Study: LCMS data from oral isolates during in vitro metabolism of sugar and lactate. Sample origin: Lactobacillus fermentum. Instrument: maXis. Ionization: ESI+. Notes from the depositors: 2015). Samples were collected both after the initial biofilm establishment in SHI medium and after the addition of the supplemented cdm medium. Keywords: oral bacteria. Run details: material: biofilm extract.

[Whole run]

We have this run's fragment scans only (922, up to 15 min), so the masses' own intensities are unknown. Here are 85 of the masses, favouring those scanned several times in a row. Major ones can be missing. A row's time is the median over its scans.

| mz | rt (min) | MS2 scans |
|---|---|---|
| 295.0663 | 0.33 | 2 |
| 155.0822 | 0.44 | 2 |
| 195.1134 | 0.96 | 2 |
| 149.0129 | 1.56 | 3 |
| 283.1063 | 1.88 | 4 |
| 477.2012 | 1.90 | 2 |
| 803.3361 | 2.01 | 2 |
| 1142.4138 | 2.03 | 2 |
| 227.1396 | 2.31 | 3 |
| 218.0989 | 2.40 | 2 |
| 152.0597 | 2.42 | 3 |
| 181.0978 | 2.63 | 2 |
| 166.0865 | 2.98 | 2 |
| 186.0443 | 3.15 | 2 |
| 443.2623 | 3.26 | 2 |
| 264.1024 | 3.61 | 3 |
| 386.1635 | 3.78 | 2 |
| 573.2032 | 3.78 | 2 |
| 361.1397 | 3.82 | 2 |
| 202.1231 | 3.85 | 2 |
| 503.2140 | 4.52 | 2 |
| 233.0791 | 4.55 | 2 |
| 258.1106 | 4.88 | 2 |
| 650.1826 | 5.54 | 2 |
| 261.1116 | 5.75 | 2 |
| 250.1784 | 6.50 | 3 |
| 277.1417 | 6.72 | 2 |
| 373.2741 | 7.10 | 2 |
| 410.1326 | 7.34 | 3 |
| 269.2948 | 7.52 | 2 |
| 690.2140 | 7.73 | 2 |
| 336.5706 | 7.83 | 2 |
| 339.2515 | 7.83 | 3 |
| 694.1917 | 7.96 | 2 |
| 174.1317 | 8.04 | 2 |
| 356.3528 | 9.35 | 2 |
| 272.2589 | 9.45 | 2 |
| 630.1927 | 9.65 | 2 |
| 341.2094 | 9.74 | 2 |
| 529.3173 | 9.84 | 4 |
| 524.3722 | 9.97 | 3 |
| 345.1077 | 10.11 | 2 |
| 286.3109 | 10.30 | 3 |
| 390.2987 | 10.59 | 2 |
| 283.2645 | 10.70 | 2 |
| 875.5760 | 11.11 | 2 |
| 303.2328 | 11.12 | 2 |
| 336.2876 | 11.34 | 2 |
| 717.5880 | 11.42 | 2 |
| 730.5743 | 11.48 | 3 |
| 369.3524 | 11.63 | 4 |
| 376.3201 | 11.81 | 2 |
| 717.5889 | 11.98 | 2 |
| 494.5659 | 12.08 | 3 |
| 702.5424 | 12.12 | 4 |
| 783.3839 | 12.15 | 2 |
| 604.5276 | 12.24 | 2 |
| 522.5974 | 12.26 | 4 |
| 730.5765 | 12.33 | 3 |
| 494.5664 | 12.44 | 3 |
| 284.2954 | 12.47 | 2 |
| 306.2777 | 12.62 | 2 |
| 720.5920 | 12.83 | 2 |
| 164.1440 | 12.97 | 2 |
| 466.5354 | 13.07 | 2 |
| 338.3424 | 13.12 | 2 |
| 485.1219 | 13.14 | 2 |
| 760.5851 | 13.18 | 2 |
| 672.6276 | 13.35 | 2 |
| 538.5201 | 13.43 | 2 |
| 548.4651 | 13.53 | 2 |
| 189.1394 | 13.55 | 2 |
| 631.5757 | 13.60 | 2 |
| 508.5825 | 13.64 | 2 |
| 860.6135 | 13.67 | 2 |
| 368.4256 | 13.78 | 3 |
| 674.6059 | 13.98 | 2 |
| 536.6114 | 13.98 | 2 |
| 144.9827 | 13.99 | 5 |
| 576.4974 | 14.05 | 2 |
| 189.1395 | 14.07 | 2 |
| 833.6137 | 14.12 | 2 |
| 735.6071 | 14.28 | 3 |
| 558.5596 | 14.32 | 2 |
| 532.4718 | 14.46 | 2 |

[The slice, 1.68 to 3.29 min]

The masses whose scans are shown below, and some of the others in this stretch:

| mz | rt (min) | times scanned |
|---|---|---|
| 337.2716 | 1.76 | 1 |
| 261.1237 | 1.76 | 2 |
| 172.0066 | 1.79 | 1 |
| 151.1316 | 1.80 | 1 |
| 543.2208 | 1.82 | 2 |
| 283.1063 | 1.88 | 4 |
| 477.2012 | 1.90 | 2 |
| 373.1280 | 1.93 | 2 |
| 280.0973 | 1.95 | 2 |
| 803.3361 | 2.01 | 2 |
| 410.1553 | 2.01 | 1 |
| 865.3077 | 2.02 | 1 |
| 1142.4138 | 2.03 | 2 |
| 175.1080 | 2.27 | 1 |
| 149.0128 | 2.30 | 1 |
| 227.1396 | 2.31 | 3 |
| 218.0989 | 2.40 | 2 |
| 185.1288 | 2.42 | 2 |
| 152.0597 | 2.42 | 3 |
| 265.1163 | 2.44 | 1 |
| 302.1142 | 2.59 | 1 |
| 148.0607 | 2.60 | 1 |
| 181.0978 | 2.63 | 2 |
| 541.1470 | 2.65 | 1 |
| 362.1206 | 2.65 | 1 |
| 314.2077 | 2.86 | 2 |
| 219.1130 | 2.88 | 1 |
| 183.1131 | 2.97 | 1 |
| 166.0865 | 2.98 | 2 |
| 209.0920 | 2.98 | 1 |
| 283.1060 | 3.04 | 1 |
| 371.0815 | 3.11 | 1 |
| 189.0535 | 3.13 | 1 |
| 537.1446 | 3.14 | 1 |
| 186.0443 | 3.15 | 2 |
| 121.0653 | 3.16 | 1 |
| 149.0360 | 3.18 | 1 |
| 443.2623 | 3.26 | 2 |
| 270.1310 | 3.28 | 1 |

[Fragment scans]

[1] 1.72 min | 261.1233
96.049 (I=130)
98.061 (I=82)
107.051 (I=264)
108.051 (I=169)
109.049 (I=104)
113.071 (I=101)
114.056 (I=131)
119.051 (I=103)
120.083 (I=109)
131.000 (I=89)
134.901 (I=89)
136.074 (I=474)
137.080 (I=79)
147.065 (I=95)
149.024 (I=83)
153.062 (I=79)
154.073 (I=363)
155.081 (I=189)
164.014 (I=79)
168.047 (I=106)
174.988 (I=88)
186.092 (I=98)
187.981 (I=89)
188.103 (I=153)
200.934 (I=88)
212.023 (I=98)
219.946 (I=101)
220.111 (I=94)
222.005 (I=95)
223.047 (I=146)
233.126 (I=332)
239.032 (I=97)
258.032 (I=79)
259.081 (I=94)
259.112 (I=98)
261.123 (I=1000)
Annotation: [M+H]+ of C14H16N2O3; a weak lead is cyclo(tyrosyl-prolyl), O=C1NC(Cc2ccc(O)cc2)C(=O)N2CCCC12 or something close to it.

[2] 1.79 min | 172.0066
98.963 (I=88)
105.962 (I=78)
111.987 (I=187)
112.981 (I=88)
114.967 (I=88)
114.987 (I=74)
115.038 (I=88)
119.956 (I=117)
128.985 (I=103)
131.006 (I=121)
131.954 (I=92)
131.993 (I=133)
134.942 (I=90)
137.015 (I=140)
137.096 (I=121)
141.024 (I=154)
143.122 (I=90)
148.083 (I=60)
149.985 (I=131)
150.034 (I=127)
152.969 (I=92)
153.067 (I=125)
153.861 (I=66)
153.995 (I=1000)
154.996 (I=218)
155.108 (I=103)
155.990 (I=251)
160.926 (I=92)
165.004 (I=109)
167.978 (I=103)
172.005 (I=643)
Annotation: Tentative composition C6H6NO3S+. A better scan would help confirm this. Much of the strong signal is not assigned to this ion.

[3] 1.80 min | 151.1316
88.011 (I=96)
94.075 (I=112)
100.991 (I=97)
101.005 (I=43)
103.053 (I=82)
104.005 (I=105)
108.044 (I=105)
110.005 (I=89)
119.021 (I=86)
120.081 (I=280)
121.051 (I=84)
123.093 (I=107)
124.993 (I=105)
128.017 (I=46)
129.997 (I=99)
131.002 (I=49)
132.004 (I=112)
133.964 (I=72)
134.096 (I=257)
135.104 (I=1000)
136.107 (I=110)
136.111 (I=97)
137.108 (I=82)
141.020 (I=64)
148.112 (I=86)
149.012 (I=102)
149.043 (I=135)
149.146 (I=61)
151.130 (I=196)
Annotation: Unassigned.

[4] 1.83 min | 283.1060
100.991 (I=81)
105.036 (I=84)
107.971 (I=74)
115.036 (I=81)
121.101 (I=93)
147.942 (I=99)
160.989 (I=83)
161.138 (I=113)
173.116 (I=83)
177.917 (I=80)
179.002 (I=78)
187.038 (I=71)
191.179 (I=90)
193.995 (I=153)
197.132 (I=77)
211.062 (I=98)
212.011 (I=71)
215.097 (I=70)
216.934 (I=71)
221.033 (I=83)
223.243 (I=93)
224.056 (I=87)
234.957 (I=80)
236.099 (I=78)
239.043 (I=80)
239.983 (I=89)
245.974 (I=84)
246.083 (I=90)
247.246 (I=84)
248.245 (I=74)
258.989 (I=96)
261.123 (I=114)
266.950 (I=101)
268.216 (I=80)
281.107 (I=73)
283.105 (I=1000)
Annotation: Tentative composition C14H16N2NaO3+. Another ion of the same compound would help confirm this.

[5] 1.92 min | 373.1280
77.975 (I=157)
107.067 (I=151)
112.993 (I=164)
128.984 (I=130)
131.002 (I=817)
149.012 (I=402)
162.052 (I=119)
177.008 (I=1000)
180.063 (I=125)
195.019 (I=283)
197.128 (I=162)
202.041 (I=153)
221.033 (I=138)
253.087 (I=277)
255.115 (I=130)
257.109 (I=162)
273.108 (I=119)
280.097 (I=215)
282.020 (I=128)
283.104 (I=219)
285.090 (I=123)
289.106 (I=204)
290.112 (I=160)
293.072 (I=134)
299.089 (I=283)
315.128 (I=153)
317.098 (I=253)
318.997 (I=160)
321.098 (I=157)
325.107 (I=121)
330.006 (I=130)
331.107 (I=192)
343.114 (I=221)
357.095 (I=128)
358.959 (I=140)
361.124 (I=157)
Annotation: Neutral losses: CH2O to 343.114. Tentative formulas, best first: C12H25N2O9S+ 0.11.

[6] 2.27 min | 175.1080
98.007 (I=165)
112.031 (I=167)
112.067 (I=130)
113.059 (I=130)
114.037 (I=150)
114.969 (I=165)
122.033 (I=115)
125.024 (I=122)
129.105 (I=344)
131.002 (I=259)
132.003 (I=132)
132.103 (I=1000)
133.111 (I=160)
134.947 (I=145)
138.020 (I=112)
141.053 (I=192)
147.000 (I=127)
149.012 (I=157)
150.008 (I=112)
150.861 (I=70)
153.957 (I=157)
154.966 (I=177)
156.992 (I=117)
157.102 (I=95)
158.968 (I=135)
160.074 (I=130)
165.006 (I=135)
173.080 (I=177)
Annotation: Likely formula C7H14N2O3 ([M+H]+, ion C7H15N2O3+). Much of the strong signal is not assigned to this ion.

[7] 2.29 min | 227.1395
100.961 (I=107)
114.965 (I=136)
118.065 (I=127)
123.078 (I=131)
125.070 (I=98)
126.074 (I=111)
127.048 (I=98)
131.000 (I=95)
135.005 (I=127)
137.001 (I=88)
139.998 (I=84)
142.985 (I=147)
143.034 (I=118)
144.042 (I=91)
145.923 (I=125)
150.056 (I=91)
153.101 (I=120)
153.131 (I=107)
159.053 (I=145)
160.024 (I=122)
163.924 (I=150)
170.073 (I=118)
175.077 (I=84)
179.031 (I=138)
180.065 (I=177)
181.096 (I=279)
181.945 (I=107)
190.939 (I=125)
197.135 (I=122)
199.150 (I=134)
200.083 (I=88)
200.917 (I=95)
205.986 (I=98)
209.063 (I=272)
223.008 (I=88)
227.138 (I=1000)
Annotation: Tentative composition C11H19N2O3+. A better scan would help confirm this. Much of the strong signal is not assigned to this ion.

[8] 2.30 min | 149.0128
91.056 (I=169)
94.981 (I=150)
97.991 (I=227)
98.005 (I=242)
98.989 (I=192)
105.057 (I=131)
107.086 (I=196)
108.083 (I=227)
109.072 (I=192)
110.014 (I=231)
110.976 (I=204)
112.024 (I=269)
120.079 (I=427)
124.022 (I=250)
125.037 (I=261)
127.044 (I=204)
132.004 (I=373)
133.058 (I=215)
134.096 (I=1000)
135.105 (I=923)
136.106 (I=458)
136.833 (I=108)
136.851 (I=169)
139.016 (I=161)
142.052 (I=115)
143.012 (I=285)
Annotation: Neutral losses: 3 H2O to 94.981.

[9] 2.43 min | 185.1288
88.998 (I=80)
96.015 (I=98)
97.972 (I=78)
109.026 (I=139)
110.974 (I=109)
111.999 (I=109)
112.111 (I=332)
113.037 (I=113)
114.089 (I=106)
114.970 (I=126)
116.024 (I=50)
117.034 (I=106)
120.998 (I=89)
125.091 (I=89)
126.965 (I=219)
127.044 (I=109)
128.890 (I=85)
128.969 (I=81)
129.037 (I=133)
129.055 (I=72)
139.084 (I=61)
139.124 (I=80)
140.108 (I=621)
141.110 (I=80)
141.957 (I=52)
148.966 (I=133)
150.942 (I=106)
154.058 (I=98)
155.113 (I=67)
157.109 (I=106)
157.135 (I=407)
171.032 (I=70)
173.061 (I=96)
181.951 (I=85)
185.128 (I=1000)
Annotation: Likely formula C9H16N2O2 ([M+H]+, ion C9H17N2O2+).

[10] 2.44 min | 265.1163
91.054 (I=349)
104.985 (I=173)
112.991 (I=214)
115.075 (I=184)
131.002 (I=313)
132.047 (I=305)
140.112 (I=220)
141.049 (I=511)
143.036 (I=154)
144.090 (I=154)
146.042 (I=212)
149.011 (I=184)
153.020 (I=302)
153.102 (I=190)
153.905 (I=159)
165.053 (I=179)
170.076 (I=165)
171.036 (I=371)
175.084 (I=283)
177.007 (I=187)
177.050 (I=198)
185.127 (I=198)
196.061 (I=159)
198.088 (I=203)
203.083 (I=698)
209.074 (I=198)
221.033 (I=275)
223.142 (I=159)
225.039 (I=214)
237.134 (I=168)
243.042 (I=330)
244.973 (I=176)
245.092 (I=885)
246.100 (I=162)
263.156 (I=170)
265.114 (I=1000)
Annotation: Tentative composition C11H18N2NaO4+. Another ion of the same compound would help confirm this.

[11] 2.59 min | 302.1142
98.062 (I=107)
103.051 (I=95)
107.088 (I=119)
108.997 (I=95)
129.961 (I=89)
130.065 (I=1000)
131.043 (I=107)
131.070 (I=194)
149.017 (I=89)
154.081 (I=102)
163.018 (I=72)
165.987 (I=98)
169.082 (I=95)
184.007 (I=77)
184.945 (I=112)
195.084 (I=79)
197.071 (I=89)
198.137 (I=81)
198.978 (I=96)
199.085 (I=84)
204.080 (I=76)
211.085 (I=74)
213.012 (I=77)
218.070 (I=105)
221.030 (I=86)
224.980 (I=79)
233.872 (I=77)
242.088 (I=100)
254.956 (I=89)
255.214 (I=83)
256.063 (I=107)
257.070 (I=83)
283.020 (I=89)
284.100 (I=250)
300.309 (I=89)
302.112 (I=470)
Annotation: Tentative composition C15H16N3O4+. Confidence 0.58.
Peak formulas, by exact mass: m/z 103.051 C3H7N2O2+ | m/z 130.065 C9H8N+ | m/z 131.043 C4H7N2O3+ | m/z 197.071 C12H9N2O+ | m/z 199.085 C12H11N2O+ | m/z 211.085 C13H11N2O+ (C2H5NO3 lost) | m/z 218.070 C14H8N3+ | m/z 284.100 C15H14N3O3+ (H2O lost) | m/z 302.112 C15H16N3O4+ (precursor)

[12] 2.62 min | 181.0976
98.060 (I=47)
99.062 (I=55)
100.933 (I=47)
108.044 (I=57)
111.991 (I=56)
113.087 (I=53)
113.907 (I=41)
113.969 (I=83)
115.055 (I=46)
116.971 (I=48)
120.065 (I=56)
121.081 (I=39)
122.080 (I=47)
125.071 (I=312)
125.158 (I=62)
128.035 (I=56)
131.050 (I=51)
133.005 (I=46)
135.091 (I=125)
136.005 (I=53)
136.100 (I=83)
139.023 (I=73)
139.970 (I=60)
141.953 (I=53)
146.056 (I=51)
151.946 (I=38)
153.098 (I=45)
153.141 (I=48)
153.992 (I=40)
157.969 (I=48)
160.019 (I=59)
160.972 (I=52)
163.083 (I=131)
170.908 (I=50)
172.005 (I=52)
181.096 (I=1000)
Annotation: Tentative composition C9H13N2O2+.

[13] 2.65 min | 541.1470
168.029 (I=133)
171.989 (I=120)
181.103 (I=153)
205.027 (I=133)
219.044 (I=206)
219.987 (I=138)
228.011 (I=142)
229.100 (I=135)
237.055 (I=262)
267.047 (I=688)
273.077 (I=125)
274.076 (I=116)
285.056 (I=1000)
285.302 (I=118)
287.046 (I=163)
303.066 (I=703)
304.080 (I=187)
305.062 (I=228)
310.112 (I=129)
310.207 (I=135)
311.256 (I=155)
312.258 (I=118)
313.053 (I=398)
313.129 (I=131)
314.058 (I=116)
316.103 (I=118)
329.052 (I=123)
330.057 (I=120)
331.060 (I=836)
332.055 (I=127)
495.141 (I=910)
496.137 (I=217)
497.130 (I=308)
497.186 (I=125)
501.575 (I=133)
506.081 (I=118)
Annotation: Neutral losses: CH2O2 to 495.141. Tentative formulas, best first: C26H25N2O11+ 0.32; C30H25N2O6S+ 0.14.

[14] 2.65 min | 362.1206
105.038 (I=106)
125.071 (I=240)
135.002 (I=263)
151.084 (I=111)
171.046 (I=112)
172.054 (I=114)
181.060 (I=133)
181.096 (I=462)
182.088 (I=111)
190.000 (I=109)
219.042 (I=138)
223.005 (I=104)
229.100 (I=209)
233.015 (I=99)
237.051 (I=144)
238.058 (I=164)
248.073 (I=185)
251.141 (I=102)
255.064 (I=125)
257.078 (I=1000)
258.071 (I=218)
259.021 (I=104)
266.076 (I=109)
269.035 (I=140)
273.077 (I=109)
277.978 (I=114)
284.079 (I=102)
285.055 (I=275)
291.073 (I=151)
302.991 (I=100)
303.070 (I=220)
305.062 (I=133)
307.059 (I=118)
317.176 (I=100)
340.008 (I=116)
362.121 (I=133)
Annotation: Tentative formulas, best first: C17H20N3O4S+ 0.10.

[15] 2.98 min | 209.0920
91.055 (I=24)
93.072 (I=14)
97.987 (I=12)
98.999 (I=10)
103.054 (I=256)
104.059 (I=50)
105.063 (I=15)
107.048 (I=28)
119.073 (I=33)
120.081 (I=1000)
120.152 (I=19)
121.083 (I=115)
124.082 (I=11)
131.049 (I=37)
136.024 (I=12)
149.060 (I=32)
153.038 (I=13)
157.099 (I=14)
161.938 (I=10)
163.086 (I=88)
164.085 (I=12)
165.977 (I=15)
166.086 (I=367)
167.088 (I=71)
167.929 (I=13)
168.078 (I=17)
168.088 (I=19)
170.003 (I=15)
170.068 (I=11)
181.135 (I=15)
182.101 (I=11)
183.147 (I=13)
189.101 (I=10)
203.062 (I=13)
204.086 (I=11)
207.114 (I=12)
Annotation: [M+H]+ of C10H12N2O3, probably N-carbamoylphenylalanine, NC(=O)NC(Cc1ccccc1)C(=O)O. Confidence 0.72. Likely class: Carboxylic acids and derivatives.
Possible structures for C10H12N2O3 [M+H]+ (probability): 0.72 N-carbamoylphenylalanine, NC(=O)NC(Cc1ccccc1)C(=O)O | 0.28 not listed
Peak formulas, by exact mass: m/z 103.054 C8H7+ | m/z 120.081 C8H10N+ phenylalanine immonium | m/z 163.086 C9H11N2O+ (CH2O2 lost) | m/z 166.086 C9H12NO2+ (HNCO lost)

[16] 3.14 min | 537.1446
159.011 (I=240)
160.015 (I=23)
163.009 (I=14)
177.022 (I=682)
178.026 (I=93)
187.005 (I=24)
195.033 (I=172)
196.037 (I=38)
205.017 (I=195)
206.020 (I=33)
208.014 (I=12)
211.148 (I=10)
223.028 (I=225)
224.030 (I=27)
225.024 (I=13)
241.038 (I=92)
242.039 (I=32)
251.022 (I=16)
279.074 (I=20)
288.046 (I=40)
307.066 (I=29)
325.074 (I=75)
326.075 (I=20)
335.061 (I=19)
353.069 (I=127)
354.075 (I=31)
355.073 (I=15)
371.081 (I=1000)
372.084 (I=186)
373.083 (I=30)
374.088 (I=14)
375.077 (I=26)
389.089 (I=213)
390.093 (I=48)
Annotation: Tentative formulas, best first: C25H29O11S+ 0.24.

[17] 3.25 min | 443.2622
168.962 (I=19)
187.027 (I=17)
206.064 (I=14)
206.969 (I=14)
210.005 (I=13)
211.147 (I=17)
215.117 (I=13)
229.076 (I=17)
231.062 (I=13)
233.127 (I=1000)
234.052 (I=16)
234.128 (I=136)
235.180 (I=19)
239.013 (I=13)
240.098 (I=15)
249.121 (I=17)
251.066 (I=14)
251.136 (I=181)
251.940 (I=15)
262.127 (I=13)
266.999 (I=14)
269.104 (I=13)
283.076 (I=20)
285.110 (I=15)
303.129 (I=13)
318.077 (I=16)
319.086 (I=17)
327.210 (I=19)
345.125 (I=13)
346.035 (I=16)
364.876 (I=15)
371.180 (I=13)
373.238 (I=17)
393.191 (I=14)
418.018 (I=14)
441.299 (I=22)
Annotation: Composition C22H36N4NaO4+; not identified further. Confidence 0.97.

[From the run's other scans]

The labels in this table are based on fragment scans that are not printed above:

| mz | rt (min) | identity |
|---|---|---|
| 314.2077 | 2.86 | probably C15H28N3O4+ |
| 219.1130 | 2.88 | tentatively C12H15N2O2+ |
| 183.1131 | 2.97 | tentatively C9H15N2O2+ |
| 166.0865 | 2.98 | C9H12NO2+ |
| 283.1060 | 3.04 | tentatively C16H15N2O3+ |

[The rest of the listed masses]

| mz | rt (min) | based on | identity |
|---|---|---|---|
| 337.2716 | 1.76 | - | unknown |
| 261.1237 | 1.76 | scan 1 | tentatively cyclo(tyrosyl-prolyl) or an isomer, C14H16N2O3 [M+H]+ |
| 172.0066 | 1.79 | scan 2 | tentatively C6H6NO3S+ (the spectrum may be mixed) |
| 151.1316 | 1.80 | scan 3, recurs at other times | unknown (perhaps background, or a peak's tail) |
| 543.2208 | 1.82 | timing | probably [2M+Na]+ of the molecule that gives 261.1237 (tentatively cyclo(tyrosyl-prolyl) or an isomer) |
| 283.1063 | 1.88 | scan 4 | tentatively C14H16N2NaO3+ |
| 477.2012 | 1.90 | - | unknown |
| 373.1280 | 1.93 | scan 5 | unknown |
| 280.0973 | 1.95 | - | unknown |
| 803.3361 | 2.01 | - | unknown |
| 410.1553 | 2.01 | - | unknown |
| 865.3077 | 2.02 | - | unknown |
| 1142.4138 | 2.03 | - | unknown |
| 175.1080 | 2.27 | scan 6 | probably C7H14N2O3 [M+H]+ (the spectrum may be mixed) |
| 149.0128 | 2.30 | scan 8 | unknown |
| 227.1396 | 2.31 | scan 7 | tentatively C11H19N2O3+ (the spectrum may be mixed) |
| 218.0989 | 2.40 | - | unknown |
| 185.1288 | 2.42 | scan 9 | probably C9H16N2O2 [M+H]+ |
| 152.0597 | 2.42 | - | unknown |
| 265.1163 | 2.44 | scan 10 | tentatively C11H18N2NaO4+ |
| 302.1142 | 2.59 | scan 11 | tentatively C15H16N3O4+ |
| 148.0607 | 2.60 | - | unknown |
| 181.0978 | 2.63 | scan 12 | tentatively C9H13N2O2+ |
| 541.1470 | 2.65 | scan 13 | unknown |
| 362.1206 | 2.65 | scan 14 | unknown |
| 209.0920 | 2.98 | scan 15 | likely N-carbamoylphenylalanine, C10H12N2O3 [M+H]+ |
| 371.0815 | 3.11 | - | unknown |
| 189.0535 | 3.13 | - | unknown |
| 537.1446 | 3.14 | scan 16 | unknown |
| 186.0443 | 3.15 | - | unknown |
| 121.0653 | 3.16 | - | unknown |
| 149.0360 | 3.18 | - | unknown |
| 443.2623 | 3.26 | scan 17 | C22H36N4NaO4+ |
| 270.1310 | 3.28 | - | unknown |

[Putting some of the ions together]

- At 1.76 min, 2 masses probably come from one molecule, tentatively cyclo(tyrosyl-prolyl) or an isomer (C14H16N2O3): 261.1237 [M+H]+ and 543.2208 [2M+Na]+.